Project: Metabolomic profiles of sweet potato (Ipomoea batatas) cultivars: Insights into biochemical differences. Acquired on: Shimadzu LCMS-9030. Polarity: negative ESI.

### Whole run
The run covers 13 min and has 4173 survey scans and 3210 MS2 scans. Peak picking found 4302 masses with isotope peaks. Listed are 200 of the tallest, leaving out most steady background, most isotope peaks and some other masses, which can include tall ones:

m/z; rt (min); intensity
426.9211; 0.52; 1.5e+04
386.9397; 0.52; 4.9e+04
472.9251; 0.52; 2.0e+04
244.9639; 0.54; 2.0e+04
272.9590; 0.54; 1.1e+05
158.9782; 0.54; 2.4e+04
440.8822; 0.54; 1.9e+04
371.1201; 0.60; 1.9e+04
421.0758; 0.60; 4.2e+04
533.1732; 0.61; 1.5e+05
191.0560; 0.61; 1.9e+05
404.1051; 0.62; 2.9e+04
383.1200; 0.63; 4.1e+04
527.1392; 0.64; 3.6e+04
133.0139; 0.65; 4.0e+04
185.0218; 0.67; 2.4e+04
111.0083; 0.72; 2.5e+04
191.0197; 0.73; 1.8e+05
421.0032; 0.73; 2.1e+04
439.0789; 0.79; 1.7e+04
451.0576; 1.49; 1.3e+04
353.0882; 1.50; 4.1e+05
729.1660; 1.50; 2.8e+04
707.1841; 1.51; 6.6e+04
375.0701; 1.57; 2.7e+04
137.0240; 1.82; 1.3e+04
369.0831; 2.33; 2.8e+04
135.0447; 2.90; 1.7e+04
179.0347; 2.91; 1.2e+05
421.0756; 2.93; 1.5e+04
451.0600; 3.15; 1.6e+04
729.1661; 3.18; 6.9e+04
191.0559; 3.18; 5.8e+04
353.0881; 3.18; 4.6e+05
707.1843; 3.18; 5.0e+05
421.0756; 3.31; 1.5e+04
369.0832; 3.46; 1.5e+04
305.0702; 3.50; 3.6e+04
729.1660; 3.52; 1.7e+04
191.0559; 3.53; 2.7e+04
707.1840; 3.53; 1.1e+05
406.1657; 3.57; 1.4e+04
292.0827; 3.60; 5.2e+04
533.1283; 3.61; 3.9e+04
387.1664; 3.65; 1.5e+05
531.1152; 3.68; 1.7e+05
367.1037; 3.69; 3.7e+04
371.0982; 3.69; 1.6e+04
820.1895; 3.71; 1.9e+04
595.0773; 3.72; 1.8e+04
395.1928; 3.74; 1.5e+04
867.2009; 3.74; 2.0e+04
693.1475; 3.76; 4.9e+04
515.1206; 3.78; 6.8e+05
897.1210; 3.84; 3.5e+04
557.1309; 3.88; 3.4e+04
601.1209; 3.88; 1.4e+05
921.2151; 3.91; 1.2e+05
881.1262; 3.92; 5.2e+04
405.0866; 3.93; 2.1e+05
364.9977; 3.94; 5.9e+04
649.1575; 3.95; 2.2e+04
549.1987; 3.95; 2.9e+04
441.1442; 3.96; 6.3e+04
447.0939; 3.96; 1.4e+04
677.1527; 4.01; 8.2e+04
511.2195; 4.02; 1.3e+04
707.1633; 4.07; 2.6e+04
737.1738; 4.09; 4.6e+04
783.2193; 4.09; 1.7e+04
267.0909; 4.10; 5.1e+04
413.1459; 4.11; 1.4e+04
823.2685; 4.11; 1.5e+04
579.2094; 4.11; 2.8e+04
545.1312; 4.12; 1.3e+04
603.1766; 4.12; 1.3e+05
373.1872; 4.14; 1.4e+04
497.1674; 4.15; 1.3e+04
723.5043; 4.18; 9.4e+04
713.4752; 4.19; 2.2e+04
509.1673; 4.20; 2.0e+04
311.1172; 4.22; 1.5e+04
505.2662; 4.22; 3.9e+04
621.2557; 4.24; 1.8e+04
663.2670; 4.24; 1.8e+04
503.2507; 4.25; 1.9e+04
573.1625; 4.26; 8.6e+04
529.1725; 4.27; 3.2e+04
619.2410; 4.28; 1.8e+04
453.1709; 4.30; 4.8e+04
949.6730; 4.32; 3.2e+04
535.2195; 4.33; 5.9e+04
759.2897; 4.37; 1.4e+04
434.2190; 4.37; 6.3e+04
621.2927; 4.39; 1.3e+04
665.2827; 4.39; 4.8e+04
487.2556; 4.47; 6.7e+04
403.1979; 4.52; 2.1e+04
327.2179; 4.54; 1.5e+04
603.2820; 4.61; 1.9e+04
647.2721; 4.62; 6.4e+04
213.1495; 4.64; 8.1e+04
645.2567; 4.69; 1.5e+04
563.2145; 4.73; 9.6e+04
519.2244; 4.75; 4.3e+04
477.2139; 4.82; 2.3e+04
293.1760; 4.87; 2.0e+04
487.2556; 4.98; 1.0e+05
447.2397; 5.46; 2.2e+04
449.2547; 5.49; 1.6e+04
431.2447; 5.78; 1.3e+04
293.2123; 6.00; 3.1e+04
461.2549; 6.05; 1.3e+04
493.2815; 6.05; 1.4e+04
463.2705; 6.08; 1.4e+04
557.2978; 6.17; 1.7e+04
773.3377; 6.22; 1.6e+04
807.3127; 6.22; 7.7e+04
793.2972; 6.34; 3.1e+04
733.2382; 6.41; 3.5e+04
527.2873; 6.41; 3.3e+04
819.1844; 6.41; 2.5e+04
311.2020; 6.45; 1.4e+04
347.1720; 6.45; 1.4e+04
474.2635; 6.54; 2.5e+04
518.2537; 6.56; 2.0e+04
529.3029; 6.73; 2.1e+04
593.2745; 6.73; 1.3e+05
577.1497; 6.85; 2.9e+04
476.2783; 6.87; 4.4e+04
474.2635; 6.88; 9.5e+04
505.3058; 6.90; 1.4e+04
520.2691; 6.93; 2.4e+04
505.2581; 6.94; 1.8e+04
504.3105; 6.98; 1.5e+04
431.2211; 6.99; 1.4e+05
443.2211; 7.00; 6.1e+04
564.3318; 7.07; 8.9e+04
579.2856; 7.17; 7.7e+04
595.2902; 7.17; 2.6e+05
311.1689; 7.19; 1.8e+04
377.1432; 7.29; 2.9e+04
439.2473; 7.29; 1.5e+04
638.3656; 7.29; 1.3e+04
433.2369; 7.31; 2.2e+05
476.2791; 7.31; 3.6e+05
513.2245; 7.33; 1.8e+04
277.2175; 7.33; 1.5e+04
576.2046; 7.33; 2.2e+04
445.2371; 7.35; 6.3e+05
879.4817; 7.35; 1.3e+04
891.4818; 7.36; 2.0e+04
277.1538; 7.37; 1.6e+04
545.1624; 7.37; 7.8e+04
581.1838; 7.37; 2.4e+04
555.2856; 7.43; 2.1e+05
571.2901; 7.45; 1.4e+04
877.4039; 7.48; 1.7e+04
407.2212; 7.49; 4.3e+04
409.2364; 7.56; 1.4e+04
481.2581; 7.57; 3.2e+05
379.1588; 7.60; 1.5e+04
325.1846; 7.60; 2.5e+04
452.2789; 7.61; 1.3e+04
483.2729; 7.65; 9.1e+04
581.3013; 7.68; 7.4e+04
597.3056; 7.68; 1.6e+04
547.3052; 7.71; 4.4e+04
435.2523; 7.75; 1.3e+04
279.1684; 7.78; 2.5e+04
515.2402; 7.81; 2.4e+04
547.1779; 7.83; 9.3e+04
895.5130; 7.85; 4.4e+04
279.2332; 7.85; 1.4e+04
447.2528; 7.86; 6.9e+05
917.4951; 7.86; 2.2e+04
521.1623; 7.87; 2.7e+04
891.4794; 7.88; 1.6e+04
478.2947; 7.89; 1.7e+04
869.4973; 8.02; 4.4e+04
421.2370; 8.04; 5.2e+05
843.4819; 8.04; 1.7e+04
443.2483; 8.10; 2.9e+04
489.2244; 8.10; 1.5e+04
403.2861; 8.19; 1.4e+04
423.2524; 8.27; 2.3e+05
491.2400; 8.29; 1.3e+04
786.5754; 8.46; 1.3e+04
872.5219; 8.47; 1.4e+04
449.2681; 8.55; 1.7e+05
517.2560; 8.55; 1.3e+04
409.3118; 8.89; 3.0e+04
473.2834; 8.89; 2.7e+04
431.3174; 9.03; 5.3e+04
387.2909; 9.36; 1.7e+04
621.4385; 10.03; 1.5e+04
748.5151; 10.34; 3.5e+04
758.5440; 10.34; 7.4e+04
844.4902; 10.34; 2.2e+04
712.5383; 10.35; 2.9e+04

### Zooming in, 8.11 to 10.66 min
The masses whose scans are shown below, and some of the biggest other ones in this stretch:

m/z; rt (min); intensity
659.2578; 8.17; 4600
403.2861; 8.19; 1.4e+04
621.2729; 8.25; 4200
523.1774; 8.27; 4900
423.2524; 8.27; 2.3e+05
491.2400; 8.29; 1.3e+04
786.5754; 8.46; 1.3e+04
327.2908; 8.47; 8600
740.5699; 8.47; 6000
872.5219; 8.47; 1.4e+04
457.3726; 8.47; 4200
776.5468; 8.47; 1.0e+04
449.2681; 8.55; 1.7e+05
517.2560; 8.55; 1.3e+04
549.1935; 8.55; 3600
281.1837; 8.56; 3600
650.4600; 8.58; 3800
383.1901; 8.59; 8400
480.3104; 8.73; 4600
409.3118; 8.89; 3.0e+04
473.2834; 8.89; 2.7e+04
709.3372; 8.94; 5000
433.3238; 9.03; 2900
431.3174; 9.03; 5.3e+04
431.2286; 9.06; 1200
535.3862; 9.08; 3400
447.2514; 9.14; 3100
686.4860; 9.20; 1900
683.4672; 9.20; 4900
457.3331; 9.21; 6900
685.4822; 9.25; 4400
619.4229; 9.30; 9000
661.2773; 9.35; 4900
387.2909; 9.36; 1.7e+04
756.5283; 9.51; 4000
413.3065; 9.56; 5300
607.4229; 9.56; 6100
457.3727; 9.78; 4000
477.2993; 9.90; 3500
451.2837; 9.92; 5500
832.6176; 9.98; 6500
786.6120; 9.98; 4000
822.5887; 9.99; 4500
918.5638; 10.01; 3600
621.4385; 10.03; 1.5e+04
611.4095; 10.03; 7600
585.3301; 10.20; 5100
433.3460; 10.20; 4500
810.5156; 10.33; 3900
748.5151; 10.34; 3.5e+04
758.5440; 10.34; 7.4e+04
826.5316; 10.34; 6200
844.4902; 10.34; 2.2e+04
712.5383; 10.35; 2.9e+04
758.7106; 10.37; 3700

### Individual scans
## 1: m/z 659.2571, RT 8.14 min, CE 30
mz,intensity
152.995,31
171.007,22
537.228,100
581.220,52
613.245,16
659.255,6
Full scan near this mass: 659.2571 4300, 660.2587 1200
Ranked ion formulas (unconfirmed): C23H48O19P-, score 0.14.

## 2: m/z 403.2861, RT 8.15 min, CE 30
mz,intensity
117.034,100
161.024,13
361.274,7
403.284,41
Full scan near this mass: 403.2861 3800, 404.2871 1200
Ion C25H39O4-, likely [M-H]- of C25H40O4; structure open.
Possible structures for C25H40O4 [M-H]- (probability):
- bis(2-ethylhexyl) 2-phenylpropanedioate, CCCCC(CC)COC(=O)C(C(=O)OCC(CC)CCCC)c1ccccc1: 0.12
- hexadecyl 3-(3,5-dihydroxyphenyl)prop-2-enoate, CCCCCCCCCCCCCCCCOC(=O)C=Cc1cc(O)cc(O)c1: 0.10
- other: 0.78

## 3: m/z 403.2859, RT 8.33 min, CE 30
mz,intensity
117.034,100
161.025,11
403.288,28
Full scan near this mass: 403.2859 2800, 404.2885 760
Ion C25H39O4-, likely [M-H]- of C25H40O4; structure open. Likely class: Benzene and substituted derivatives.
Possible structures for C25H40O4 [M-H]- (probability):
- bis(2-ethylhexyl) 2-phenylpropanedioate, CCCCC(CC)COC(=O)C(C(=O)OCC(CC)CCCC)c1ccccc1: 0.16
- hexadecyl 3-(3,4-dihydroxyphenyl)prop-2-enoate, CCCCCCCCCCCCCCCCOC(=O)C=Cc1ccc(O)c(O)c1: 0.11
- bis(2-ethylhexyl) cyclohepta-1,3,6-triene-1,2-dicarboxylate, CCCCC(CC)COC(=O)C1=C(C(=O)OCC(CC)CCCC)C=CCC=C1: 0.04
- other: 0.69

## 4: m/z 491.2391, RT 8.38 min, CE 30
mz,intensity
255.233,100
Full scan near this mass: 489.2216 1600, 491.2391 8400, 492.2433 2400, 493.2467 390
Composition C21H41NaO9P-; not identified further. Likely class: Glycerophospholipids. This ion alone may not settle the call.

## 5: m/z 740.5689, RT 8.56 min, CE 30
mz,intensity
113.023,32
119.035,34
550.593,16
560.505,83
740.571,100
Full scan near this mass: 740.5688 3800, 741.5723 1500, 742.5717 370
Neutral losses: C6H12O6 to 560.505. Probably HexCer 36:2;O3, C42H79NO9, as [M-H]-.

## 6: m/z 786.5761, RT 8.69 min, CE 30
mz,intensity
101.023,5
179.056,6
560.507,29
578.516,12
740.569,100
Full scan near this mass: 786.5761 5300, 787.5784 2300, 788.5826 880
Appears at about the same time as scan 5, and together they fit one molecule, C42H79NO9, as [M-H]- there and [M+HCOO]- here. The ion is then C43H80NO11-.

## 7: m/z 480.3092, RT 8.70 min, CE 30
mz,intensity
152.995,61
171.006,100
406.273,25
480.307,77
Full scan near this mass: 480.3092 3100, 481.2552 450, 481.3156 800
Composition C23H47NO7P-; not identified further. Likely class: Glycerophospholipids.

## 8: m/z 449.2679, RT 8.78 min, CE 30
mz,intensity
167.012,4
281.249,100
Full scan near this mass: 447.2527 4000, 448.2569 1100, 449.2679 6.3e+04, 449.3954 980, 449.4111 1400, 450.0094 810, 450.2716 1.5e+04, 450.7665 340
Ion C22H42O7P-, likely [M-H]- of C22H43O7P; structure open. Likely class: Glycerophospholipids.
Possible structures for C22H43O7P [M-H]- (probability):
- CCCCCCCCC=CCCCCCCCC(=O)OCC(O)COP(=O)(O)OC: 0.47
- CCCCCCCCC=CCCCCCCCC(=O)OC(CO)COP(=O)(O)OC: 0.17
- (2-methoxy-3-phosphonooxypropyl) (Z)-octadec-9-enoate, CCCCCCCCC=CCCCCCCCC(=O)OCC(COP(=O)(O)O)OC: 0.04
- other: 0.32

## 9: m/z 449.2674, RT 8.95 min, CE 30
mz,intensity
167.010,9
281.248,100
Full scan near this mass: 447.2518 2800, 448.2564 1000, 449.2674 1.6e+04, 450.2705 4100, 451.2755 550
Ion C22H42O7P-, likely [M-H]- of C22H43O7P; structure open. Likely class: Glycerophospholipids.
Possible structures for C22H43O7P [M-H]- (probability):
- CCCCCCCCC=CCCCCCCCC(=O)OCC(O)COP(=O)(O)OC: 0.47
- CCCCCCCCC=CCCCCCCCC(=O)OC(CO)COP(=O)(O)OC: 0.17
- (2-methoxy-3-phosphonooxypropyl) (Z)-octadec-9-enoate, CCCCCCCCC=CCCCCCCCC(=O)OCC(COP(=O)(O)O)OC: 0.04
- other: 0.32

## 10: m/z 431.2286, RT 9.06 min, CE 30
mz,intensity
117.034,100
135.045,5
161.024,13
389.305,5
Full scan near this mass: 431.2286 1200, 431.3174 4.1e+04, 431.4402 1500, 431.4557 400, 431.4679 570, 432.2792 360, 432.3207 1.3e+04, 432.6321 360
Ranked ion formulas (unconfirmed): C21H35O9-, score 0.73. Top candidate: [M-H]- of C21H36O9. The spectrum may be mixed.

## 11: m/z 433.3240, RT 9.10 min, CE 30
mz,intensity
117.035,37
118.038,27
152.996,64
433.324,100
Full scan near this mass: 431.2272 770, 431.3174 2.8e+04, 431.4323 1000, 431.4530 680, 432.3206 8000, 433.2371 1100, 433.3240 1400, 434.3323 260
Ion formula probably C27H43O4-. What was isolated is the M+2 isotope of that ion.

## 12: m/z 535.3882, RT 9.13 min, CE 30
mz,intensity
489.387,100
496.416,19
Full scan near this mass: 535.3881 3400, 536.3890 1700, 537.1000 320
Ion formula probably C28H55O9-. This scan alone may not settle the call.

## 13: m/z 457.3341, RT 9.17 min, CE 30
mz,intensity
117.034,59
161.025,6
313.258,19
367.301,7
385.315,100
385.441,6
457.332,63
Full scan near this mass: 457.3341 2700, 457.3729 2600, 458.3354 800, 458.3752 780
Ranked ion formulas (unconfirmed): C26H49O4S-, score 0.19.

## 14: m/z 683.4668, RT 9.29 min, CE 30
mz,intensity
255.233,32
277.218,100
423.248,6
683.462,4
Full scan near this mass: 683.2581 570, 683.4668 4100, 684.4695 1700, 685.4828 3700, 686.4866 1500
Ion C38H68O8P-, likely [M-H]- of C38H69O8P; structure open. Likely class: Glycerophospholipids.
Possible structures for C38H69O8P [M-H]- (probability):
- CCCCCC=CCC=CCC=CCCCCC(=O)OC(COC(=O)CCCCCCCCCCCCCCC)COP(=O)(O)OC (in silico): 0.10
- CCC=CCC=CCC=CCCCCCCCC(=O)OCC(COP(=O)(O)OC)OC(=O)CCCCCCCCCCCCCCC (in silico): 0.07
- other: 0.83

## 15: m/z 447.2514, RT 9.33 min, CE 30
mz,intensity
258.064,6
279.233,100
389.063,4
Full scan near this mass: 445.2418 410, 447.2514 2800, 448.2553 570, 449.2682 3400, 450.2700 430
Tentatively CCCCCC=CCC=CCCCCCCCC(=O)OCC(O)COP(=O)(O)OC or a related isomer (C22H41O7P, [M-H]-). Likely class: Glycerophospholipids. This scan alone may not settle the call.

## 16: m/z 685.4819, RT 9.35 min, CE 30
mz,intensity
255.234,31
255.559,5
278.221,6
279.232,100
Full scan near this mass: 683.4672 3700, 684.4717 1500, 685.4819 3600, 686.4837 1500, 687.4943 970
Tentatively the lipid PA 35:2 (C38H71O8P, [M-H]-).

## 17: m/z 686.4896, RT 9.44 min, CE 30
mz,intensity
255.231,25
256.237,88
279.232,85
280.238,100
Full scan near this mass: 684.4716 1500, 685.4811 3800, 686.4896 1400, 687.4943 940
Composition C38H70O8P-; not identified further. What was isolated is the M+1 isotope of that ion.

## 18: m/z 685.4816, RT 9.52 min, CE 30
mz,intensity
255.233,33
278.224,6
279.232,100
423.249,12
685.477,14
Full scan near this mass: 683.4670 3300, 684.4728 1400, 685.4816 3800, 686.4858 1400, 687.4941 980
CCCCCC=CCC=CCCCCCCCC(=O)OC(COC(=O)CCCCCCCCCCCCCCC)COP(=O)(O)OC or a close isomer (C38H71O8P, [M-H]-). Likely class: Glycerophospholipids.
Possible structures for C38H71O8P [M-H]- (probability):
- CCCCCC=CCC=CCCCCCCCC(=O)OC(COC(=O)CCCCCCCCCCCCCCC)COP(=O)(O)OC: 0.16
- CCCCCCCC=CCCCCCCCC(=O)OCC(COP(=O)(O)OC)OC(=O)CCCCCCCC=CCCCCCCC: 0.05
- CCCCCCC=CCC=CCCCCCCCC(=O)OC(COC(=O)CCCCCCCCCCCCCC)COP(=O)(O)OC: 0.04
- CCCCCC=CCC=CCCCCCCCC(=O)OCC(COP(=O)(O)OC)OC(=O)CCCCCCCCCCCCCCC (in silico): 0.03
- other: 0.72

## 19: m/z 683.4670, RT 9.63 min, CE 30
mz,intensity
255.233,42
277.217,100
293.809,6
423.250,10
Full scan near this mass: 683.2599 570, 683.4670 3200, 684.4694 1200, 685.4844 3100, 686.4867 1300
Ion C38H68O8P-, likely [M-H]- of C38H69O8P; structure open. Likely class: Glycerophospholipids.
Possible structures for C38H69O8P [M-H]- (probability):
- CCCCCC=CCC=CCC=CCCCCC(=O)OC(COC(=O)CCCCCCCCCCCCCCC)COP(=O)(O)OC (in silico): 0.10
- CCC=CCC=CCC=CCCCCCCCC(=O)OCC(COP(=O)(O)OC)OC(=O)CCCCCCCCCCCCCCC (in silico): 0.07
- other: 0.83

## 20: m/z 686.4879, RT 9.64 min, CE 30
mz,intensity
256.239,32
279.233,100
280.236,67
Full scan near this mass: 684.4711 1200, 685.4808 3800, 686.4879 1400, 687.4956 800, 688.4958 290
[M-H]- of C38H71O8P; probably CCCCCC=CCC=CCCCCCCCC(=O)OC(COC(=O)CCCCCCCCCCCCCCC)COP(=O)(O)OC or a near isomer. Likely class: Glycerophospholipids. What was isolated is the M+1 isotope of that ion.

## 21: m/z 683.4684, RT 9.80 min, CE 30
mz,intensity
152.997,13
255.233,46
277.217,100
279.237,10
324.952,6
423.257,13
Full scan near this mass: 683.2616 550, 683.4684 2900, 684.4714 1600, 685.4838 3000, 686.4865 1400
Ion C38H68O8P-, likely [M-H]- of C38H69O8P; structure open. Likely class: Glycerophospholipids.
Possible structures for C38H69O8P [M-H]- (probability):
- CCCCCC=CCC=CCC=CCCCCC(=O)OC(COC(=O)CCCCCCCCCCCCCCC)COP(=O)(O)OC (in silico): 0.10
- CCC=CCC=CCC=CCCCCCCCC(=O)OCC(COP(=O)(O)OC)OC(=O)CCCCCCCCCCCCCCC (in silico): 0.07
- other: 0.83

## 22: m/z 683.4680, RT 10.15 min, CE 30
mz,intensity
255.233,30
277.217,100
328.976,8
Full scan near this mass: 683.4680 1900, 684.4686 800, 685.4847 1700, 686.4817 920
Ion C38H68O8P-, likely [M-H]- of C38H69O8P; structure open. Likely class: Glycerophospholipids.
Possible structures for C38H69O8P [M-H]- (probability):
- CCC=CCC=CCC=CCCCCCCCC(=O)OC(COC(=O)CCCCCCCCCCCCCCC)COP(=O)(O)OC: 0.28
- CCC=CCC=CCC=CCCCCCCCC(=O)OCC(COP(=O)(O)OC)OC(=O)CCCCCCCCCCCCCCC (in silico): 0.04
- other: 0.68

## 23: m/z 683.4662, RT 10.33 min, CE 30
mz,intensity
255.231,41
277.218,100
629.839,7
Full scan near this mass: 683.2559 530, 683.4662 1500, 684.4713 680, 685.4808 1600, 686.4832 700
[M-H]- of C38H69O8P; probably CCC=CCC=CCC=CCCCCCCCC(=O)OC(COC(=O)CCCCCCCCCCCCCCC)COP(=O)(O)OC or a near isomer. Likely class: Glycerophospholipids.
Possible structures for C38H69O8P [M-H]- (probability):
- CCC=CCC=CCC=CCCCCCCCC(=O)OC(COC(=O)CCCCCCCCCCCCCCC)COP(=O)(O)OC: 0.28
- CCC=CCC=CCC=CCCCCCCCC(=O)OC(COC(=O)CCCCCCCCCCCCCC)COP(=O)(O)OCC: 0.04
- other: 0.68

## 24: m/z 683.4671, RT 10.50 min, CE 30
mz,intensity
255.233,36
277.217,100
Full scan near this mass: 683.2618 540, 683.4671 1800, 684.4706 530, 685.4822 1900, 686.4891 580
Ion C38H68O8P-, likely [M-H]- of C38H69O8P; structure open. Likely class: Glycerophospholipids.
Possible structures for C38H69O8P [M-H]- (probability):
- CCC=CCC=CCC=CCCCCCCCC(=O)OC(COC(=O)CCCCCCCCCCCCCCC)COP(=O)(O)OC: 0.28
- CCC=CCC=CCC=CCCCCCCCC(=O)OCC(COP(=O)(O)OC)OC(=O)CCCCCCCCCCCCCCC (in silico): 0.04
- other: 0.68

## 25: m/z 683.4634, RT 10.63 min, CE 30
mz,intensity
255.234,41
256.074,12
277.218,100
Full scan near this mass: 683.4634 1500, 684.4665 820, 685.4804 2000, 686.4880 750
Probably PA 33:0, C36H71O8P, as [M+Na-2H]-. This ion alone may not settle the call.

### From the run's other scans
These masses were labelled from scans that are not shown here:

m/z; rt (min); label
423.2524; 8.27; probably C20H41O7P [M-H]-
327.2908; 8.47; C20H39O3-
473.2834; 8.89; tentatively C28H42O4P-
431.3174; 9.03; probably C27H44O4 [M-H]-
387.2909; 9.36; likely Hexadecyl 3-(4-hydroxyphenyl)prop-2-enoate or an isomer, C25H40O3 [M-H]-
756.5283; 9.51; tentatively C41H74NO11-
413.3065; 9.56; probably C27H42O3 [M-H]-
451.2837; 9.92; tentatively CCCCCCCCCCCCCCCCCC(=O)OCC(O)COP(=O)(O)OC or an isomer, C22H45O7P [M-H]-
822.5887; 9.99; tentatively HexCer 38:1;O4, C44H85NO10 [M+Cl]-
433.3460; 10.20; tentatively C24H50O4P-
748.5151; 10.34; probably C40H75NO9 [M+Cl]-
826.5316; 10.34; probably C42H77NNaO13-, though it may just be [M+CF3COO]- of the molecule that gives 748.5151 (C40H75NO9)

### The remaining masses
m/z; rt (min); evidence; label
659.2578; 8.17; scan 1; unassigned
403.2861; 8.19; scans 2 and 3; probably C25H40O4 [M-H]-
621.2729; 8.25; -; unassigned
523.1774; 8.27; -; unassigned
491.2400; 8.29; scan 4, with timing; probably [M-H+HCOONa]- of the molecule that gives 423.2524 (C20H41O7P)
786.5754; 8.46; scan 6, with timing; probably [M+HCOO]- of the molecule that gives 740.5699 (likely HexCer 36:2;O3)
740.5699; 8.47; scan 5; likely HexCer 36:2;O3, C42H79NO9 [M-H]-
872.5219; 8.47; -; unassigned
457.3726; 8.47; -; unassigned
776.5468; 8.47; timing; probably [M+Cl]- of the molecule that gives 740.5699 (likely HexCer 36:2;O3)
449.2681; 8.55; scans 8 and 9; probably C22H43O7P [M-H]-
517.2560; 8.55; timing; probably [M-H+HCOONa]- of the molecule that gives 449.2681 (C22H43O7P)
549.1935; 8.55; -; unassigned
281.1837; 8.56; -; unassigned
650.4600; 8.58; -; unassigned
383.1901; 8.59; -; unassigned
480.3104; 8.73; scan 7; C23H47NO7P-
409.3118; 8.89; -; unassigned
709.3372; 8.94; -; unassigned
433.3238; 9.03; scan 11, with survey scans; probably an isotope peak of 431.3174
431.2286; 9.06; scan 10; unassigned
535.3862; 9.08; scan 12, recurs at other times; tentatively C28H55O9- (perhaps background, or a peak's tail)
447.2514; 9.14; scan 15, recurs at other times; tentatively CCCCCC=CCC=CCCCCCCCC(=O)OCC(O)COP(=O)(O)OC or an isomer, C22H41O7P [M-H]- (perhaps background, or a peak's tail)
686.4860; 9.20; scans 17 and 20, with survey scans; probably an isotope peak of 685.4822
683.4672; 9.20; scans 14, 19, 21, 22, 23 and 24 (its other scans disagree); likely CCC=CCC=CCC=CCCCCCCCC(=O)OC(COC(=O)CCCCCCCCCCCCCCC)COP(=O)(O)OC or an isomer, C38H69O8P [M-H]-
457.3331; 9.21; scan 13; unassigned
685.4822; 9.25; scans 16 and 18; CCCCCC=CCC=CCCCCCCCC(=O)OC(COC(=O)CCCCCCCCCCCCCCC)COP(=O)(O)OC or an isomer, C38H71O8P [M-H]-
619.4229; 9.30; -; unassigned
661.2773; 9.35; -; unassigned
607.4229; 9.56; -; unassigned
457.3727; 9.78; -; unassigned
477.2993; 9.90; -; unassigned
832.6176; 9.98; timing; probably [M+HCOO]- of the molecule that gives 822.5887 (tentatively HexCer 38:1;O4)
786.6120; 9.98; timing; probably [M-H]- of the molecule that gives 822.5887 (tentatively HexCer 38:1;O4)
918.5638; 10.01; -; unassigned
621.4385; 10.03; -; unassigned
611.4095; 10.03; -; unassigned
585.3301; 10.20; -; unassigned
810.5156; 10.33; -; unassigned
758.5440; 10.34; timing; probably [M+HCOO]- of the molecule that gives 748.5151 (C40H75NO9)
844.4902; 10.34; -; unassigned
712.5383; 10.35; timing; probably [M-H]- of the molecule that gives 748.5151 (C40H75NO9)
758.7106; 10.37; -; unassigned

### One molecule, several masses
- At 8.27 min, 2 masses probably come from one molecule, C20H41O7P: 423.2524 [M-H]- and 491.2400 [M-H+HCOONa]-.
- At 8.47 min, 3 masses probably come from one molecule, likely HexCer 36:2;O3 (C42H79NO9): 740.5699 [M-H]-, 786.5754 [M+HCOO]- and 776.5468 [M+Cl]-.
- At 8.55 min, 2 masses probably come from one molecule, C22H43O7P: 449.2681 [M-H]- and 517.2560 [M-H+HCOONa]-.
- At 9.99 min, 3 masses probably come from one molecule, tentatively HexCer 38:1;O4 (C44H85NO10): 822.5887 [M+Cl]-, 786.6120 [M-H]- and 832.6176 [M+HCOO]-.
- At 10.34 min, 3 masses probably come from one molecule, C40H75NO9: 748.5151 [M+Cl]-, 712.5383 [M-H]- and 758.5440 [M+HCOO]-.